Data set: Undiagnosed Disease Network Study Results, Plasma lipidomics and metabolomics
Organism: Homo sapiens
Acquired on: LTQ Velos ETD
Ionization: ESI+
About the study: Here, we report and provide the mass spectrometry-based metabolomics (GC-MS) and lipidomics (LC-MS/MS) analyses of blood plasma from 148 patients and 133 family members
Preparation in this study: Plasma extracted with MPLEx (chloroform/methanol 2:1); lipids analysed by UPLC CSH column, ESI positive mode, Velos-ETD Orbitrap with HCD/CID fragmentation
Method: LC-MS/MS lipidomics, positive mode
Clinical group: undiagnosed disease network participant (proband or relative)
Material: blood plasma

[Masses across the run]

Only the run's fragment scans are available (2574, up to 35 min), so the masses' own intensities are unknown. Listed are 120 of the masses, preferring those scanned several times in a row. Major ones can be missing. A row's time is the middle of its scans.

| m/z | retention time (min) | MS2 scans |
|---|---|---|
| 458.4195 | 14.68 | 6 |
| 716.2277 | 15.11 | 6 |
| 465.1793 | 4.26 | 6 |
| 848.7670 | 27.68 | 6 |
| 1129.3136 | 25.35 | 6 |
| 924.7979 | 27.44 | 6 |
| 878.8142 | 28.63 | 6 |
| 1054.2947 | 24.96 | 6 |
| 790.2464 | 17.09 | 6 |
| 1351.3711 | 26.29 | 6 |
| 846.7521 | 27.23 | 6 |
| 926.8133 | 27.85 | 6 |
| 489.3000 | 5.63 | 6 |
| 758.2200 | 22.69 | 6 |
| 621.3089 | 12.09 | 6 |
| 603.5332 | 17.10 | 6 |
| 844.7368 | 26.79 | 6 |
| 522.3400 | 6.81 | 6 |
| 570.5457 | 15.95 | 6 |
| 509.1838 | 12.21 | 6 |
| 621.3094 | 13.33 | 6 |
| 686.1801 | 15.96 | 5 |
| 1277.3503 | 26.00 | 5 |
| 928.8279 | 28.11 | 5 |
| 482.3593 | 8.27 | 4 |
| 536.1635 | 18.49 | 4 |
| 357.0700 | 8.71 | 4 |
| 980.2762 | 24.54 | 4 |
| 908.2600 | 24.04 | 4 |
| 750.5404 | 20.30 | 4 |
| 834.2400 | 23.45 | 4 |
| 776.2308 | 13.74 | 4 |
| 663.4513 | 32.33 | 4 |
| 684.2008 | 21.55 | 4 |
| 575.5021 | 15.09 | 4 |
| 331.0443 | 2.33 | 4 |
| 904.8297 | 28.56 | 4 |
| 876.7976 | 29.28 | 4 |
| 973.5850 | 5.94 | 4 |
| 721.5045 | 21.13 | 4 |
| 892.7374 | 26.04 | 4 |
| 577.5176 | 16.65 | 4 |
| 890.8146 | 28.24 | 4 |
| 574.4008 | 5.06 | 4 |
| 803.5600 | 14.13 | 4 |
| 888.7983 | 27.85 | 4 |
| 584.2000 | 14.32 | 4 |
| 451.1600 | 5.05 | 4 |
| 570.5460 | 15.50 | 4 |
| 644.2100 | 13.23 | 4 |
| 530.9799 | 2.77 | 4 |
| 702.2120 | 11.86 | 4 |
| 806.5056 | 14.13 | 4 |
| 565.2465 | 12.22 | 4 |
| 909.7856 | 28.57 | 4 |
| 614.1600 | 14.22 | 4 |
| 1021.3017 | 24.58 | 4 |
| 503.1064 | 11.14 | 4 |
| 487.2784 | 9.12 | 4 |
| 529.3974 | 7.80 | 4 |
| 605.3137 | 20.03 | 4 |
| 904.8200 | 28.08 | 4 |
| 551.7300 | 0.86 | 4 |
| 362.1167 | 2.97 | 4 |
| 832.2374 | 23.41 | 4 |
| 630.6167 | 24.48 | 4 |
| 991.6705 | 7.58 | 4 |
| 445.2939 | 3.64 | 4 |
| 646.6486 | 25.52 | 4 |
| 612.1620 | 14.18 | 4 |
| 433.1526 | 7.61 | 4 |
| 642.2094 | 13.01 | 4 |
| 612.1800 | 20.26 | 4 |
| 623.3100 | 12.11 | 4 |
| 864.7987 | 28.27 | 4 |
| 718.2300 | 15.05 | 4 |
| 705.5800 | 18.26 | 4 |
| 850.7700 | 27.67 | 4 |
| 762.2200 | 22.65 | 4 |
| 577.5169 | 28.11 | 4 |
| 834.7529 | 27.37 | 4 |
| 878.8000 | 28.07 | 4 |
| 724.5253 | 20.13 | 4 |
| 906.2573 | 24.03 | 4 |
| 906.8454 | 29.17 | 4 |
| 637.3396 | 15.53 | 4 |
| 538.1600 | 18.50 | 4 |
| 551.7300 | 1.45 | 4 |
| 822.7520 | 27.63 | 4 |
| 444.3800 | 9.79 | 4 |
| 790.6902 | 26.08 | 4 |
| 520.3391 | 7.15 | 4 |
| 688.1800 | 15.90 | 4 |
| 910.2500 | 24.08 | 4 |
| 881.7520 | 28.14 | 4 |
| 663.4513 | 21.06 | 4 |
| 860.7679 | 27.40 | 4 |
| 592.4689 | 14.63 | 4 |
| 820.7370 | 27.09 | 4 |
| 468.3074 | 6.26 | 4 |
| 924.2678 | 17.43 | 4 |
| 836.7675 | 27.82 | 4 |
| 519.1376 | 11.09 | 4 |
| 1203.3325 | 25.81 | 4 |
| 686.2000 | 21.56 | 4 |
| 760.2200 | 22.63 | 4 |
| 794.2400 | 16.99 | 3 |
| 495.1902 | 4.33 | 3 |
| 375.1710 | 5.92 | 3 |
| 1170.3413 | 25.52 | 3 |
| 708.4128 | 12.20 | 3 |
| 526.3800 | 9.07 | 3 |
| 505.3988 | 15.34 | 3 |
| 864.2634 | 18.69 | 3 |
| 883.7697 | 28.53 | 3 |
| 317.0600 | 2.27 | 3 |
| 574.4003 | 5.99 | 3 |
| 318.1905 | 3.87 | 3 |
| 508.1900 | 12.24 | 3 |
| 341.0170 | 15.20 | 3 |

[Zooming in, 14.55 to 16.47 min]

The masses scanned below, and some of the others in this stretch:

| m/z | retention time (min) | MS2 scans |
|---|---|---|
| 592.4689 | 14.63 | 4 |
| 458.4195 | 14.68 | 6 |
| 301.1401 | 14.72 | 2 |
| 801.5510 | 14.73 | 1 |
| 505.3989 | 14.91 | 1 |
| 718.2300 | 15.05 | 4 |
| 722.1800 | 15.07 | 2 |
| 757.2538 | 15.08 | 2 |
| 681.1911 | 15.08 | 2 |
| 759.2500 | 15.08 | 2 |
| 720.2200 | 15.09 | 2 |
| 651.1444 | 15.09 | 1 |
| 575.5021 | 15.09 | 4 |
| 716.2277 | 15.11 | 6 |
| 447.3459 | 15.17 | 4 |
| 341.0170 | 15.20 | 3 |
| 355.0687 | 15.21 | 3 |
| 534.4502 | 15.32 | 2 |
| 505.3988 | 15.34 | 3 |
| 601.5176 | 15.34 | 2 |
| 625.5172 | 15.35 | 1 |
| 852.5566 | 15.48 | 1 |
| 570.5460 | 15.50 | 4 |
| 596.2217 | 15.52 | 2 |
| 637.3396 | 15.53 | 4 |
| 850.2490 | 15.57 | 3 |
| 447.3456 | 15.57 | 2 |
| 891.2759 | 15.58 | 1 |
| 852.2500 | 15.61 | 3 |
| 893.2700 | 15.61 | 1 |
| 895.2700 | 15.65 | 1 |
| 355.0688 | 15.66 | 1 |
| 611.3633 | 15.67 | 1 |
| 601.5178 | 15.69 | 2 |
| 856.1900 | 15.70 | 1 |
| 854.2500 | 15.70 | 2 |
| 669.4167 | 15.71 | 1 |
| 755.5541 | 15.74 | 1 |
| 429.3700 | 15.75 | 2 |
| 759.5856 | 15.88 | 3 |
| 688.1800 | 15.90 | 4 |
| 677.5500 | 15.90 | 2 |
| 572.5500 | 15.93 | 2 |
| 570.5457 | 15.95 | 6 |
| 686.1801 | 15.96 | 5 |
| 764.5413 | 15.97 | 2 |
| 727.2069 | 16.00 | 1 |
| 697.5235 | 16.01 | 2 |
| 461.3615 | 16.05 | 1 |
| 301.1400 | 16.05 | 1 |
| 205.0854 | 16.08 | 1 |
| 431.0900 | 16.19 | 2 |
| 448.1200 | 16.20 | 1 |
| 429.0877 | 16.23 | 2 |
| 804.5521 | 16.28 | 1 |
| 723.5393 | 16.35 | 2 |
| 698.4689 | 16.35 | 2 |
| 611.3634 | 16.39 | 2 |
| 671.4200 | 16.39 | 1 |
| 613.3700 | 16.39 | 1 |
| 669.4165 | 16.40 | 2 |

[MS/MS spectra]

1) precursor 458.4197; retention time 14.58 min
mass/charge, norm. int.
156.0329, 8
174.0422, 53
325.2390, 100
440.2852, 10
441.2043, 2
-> Composition C27H56NO4+; not identified further. This scan alone may not settle the call. Some main peaks are unassigned, so the spectrum may be mixed.

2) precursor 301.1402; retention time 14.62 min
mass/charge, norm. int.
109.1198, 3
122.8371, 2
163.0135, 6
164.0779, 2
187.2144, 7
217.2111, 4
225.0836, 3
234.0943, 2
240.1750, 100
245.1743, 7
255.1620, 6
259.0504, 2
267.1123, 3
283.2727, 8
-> Composition C16H22NaO4+; not identified further. Another ion of the same compound would help confirm this.

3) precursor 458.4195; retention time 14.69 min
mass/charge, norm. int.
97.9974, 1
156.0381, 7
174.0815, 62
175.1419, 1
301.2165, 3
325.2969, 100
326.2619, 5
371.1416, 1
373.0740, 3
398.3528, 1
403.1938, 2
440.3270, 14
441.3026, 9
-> Likely formula C27H55NO4 ([M+H]+, ion C27H56NO4+). Likely class: Fatty Acyls. This scan alone may not settle the call.

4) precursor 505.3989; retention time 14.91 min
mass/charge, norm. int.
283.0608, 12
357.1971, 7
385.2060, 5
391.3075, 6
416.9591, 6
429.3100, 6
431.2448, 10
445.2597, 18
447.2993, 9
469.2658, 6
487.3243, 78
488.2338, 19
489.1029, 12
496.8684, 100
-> Tentative composition C30H53N2O4+. This scan alone may not settle the call. Some main peaks are unassigned, so the spectrum may be mixed.

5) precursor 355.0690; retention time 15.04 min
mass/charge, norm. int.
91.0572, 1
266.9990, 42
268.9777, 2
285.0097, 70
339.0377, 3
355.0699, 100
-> Reads as siloxane background ion.

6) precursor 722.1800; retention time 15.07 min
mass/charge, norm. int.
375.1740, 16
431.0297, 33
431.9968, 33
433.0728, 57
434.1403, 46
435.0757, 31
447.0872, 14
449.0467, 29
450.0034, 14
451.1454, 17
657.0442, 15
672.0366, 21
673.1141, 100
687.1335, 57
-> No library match. Candidate ion formulas, none certain: C30H38NNaO16P+ 0.09.

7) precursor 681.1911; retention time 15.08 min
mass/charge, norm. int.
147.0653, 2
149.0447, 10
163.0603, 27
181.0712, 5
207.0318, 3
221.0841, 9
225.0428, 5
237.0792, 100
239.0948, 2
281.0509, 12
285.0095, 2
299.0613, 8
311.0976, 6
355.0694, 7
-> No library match. Candidate ion formulas, none certain: C34H37N2O9S2+ 0.21.

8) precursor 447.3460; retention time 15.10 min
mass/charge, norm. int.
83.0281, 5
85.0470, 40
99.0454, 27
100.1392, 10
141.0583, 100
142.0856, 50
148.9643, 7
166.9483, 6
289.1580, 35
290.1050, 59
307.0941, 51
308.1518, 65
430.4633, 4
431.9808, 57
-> Tentative composition C28H47O4+. This scan alone may not settle the call. Some main peaks are unassigned, so the spectrum may be mixed.

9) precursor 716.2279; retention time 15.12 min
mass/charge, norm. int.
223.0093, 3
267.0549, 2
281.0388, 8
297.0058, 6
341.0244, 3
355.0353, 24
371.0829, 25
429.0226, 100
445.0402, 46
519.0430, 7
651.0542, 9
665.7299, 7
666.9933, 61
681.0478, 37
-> Reads as siloxane background ion. This scan alone may not settle the call.

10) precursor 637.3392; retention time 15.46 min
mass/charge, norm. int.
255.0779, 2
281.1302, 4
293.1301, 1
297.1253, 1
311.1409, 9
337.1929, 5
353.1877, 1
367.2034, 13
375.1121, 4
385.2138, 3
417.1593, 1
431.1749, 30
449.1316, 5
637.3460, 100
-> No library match. Candidate ion formulas, none certain: C34H55O7P2+ 0.68. Top candidate: [M+H]+ of C34H54O7P2. Assuming C34H55O7P2+: fragment formulas: 431.1749 C20H33O6P2+, 375.1121 C16H25O6P2+, 367.2034 C20H32O4P+, 353.1877 C19H30O4P+, 337.1929 C19H30O3P+, 311.1409 C16H24O4P+, 281.1302 C15H22O3P+, 255.0779 C12H16O4P+.

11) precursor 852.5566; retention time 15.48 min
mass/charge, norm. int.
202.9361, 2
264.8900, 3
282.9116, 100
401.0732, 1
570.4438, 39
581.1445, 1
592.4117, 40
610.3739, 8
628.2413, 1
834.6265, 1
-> Likely the lipid PI 34:2 (C43H79O13P, [M+NH4]+). Another ion of the same compound would help confirm this.

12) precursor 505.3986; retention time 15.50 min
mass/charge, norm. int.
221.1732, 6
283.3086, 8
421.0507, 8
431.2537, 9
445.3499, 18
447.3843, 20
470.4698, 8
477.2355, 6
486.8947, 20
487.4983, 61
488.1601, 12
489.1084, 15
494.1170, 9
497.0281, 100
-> Tentative composition C30H53N2O4+. This scan alone may not settle the call. Some main peaks are unassigned, so the spectrum may be mixed.

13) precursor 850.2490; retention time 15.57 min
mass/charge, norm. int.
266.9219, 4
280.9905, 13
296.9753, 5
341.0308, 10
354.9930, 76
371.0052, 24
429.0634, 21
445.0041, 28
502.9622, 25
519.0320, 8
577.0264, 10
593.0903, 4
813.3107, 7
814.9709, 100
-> Reads as siloxane background ion. This scan alone may not settle the call.

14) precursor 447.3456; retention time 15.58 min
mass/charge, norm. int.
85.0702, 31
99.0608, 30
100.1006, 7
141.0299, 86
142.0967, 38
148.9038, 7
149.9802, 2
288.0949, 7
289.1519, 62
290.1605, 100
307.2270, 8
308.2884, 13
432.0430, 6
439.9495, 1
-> Tentative composition C28H47O4+. This scan alone may not settle the call. Some main peaks are unassigned, so the spectrum may be mixed.

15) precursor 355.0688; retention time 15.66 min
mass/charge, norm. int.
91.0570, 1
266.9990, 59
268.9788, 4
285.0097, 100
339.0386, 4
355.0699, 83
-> Reads as siloxane background ion.

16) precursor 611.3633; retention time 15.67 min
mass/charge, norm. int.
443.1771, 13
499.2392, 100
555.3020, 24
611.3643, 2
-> Tentative composition C40H52O3P+. Likely class: Benzene and substituted derivatives.
Peaks: 611.3643 precursor; 555.3020 C36H44O3P+ (C4H8 lost); 499.2392 C32H36O3P+; 443.1771 C28H28O3P+
Chance of each structure for C40H51O3P [M+H]+: CC(C)(C)c1ccc(OP(Oc2ccc(-c3ccccc3)cc2)Oc2ccc(C(C)(C)C)cc2C(C)(C)C)c(C(C)(C)C)c1 (in silico) (0.10); not listed (0.90)

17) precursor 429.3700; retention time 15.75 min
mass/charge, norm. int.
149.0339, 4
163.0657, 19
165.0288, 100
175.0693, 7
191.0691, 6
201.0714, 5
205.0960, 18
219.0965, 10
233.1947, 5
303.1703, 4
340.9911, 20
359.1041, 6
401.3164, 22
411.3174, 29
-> Composition C29H49O2+; not identified further. This scan alone may not settle the call. Some main peaks are unassigned, so the spectrum may be mixed.

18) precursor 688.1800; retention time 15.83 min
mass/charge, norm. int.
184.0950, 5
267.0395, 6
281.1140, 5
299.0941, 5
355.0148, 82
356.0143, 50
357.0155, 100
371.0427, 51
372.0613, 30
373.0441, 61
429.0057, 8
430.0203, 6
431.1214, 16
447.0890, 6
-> Reads as siloxane background ion. This scan alone may not settle the call.

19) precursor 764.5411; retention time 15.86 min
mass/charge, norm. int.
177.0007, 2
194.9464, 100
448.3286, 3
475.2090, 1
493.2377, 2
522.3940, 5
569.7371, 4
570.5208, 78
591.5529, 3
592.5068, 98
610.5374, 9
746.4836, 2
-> Tentative composition C40H79NO10P+. This scan alone may not settle the call.
Peaks: 592.5068 C33H71NO5P+

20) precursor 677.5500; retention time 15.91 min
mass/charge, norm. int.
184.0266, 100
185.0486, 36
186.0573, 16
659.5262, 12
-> Reads as inorganic or metal-containing ion. This scan alone may not settle the call.

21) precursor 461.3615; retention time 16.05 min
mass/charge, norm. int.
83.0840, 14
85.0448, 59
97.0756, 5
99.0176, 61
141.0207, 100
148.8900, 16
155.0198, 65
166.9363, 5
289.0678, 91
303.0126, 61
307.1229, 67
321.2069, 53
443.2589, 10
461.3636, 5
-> Tentative composition C29H49O4+. This scan alone may not settle the call. Some main peaks are unassigned, so the spectrum may be mixed.

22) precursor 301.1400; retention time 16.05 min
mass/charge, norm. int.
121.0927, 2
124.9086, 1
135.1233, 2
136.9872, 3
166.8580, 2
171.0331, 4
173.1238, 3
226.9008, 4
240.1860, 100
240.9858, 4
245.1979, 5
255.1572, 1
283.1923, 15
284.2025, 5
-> Composition C16H22NaO4+; not identified further. Another ion of the same compound would help confirm this.

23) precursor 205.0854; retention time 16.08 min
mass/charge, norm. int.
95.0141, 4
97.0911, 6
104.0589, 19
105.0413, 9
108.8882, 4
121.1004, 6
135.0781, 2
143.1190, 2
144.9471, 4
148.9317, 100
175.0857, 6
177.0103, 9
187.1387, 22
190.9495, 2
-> Tentative composition C12H13O3+. This scan alone may not settle the call. Some main peaks are unassigned, so the spectrum may be mixed.

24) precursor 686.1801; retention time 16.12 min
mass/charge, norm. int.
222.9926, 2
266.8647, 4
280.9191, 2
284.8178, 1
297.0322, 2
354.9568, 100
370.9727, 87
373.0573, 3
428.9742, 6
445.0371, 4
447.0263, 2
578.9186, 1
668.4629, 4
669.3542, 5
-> Reads as siloxane background ion. This scan alone may not settle the call.

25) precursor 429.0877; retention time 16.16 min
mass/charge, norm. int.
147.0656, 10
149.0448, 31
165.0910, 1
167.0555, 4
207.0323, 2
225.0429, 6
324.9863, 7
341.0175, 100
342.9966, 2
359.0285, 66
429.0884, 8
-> Reads as siloxane background ion.

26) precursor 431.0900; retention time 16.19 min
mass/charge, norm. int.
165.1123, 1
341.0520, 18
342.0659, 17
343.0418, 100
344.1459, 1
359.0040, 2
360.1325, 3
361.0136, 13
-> Reads as inorganic or metal-containing ion. This scan alone may not settle the call.

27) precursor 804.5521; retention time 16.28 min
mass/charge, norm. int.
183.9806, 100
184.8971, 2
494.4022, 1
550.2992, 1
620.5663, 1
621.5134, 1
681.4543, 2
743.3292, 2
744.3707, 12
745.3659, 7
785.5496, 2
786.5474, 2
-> Composition C46H79NO8P+; not identified further. This scan alone may not settle the call.

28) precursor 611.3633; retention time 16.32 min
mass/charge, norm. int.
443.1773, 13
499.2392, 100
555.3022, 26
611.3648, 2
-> Tentative composition C40H52O3P+. Likely class: Benzene and substituted derivatives.
Peaks: 611.3648 precursor; 555.3022 C36H44O3P+ (C4H8 lost); 499.2392 C32H36O3P+; 443.1773 C28H28O3P+
Chance of each structure for C40H51O3P [M+H]+: CC(C)(C)c1ccc(OP(Oc2ccc(-c3ccccc3)cc2)Oc2ccc(C(C)(C)C)cc2C(C)(C)C)c(C(C)(C)C)c1 (in silico) (0.10); not listed (0.90)

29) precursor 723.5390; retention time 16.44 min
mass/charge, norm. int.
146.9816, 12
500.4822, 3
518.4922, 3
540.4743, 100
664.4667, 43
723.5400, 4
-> Tentatively the lipid SM 34:2;O2 (C39H77N2O6P, [M+Na]+).
Peaks: 723.5400 precursor; 664.4667 C36H68NNaO6P+ (C3H9N lost); 540.4743 C34H63NNaO2+; 146.9816 C2H5NaO4P+

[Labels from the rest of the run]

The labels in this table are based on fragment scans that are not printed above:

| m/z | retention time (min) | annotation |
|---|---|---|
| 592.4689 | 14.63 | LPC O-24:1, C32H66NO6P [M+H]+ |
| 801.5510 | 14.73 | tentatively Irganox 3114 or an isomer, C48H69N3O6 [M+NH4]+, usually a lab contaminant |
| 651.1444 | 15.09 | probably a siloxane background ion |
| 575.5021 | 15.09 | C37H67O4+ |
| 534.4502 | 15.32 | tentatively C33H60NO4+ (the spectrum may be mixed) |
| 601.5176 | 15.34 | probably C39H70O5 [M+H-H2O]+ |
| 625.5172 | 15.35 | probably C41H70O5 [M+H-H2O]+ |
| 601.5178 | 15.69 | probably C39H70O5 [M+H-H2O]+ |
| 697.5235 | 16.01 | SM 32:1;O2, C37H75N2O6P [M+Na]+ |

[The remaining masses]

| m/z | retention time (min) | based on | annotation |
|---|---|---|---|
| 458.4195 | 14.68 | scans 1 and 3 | probably C27H55NO4 [M+H]+ |
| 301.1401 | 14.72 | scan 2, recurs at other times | probably C16H22NaO4+ (perhaps background, or a peak's tail) |
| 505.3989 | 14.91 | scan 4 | tentatively C30H53N2O4+ (the spectrum may be mixed) |
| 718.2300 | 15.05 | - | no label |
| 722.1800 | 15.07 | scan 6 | no label |
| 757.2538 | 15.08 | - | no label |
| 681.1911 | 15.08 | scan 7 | no label |
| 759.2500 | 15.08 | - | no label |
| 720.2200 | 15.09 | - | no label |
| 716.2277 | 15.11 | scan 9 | probably a siloxane background ion |
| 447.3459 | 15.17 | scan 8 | tentatively C28H47O4+ (the spectrum may be mixed) |
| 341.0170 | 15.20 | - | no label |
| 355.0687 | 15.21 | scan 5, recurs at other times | probably a siloxane background ion (perhaps background, or a peak's tail) |
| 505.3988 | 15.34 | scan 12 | tentatively C30H53N2O4+ (the spectrum may be mixed) |
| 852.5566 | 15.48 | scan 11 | likely PI 34:2, C43H79O13P [M+NH4]+ |
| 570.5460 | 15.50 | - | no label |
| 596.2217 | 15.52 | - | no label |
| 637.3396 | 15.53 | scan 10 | no label |
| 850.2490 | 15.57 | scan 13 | probably a siloxane background ion |
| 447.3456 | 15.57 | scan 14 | tentatively C28H47O4+ (the spectrum may be mixed) |
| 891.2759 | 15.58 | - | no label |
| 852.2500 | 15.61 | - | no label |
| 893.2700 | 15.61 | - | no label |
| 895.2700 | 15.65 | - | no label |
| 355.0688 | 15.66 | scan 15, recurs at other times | probably a siloxane background ion (perhaps background, or a peak's tail) |
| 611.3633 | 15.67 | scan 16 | tentatively C40H52O3P+ |
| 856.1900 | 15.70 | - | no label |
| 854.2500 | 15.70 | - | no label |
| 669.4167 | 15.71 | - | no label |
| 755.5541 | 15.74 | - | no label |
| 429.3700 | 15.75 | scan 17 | probably C29H49O2+ (the spectrum may be mixed) |
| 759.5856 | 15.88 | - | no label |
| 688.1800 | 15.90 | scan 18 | probably a siloxane background ion |
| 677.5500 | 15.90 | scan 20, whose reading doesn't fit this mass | no label |
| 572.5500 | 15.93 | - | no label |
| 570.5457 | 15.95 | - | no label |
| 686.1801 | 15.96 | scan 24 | probably a siloxane background ion |
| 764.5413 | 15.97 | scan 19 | tentatively C40H79NO10P+ |
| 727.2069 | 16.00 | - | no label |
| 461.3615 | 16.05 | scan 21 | tentatively C29H49O4+ (the spectrum may be mixed) |
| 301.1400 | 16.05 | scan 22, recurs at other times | probably C16H22NaO4+ (perhaps background, or a peak's tail) |
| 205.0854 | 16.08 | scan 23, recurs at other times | tentatively C12H13O3+ (the spectrum may be mixed) (perhaps background, or a peak's tail) |
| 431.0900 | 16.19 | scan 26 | probably an inorganic or metal-containing ion |
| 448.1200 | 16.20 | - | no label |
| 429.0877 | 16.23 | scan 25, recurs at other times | probably a siloxane background ion (perhaps background, or a peak's tail) |
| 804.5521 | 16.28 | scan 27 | probably C46H79NO8P+ |
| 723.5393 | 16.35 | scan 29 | tentatively SM 34:2;O2, C39H77N2O6P [M+Na]+ |
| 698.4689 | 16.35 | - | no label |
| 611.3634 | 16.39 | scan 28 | tentatively C40H52O3P+ |
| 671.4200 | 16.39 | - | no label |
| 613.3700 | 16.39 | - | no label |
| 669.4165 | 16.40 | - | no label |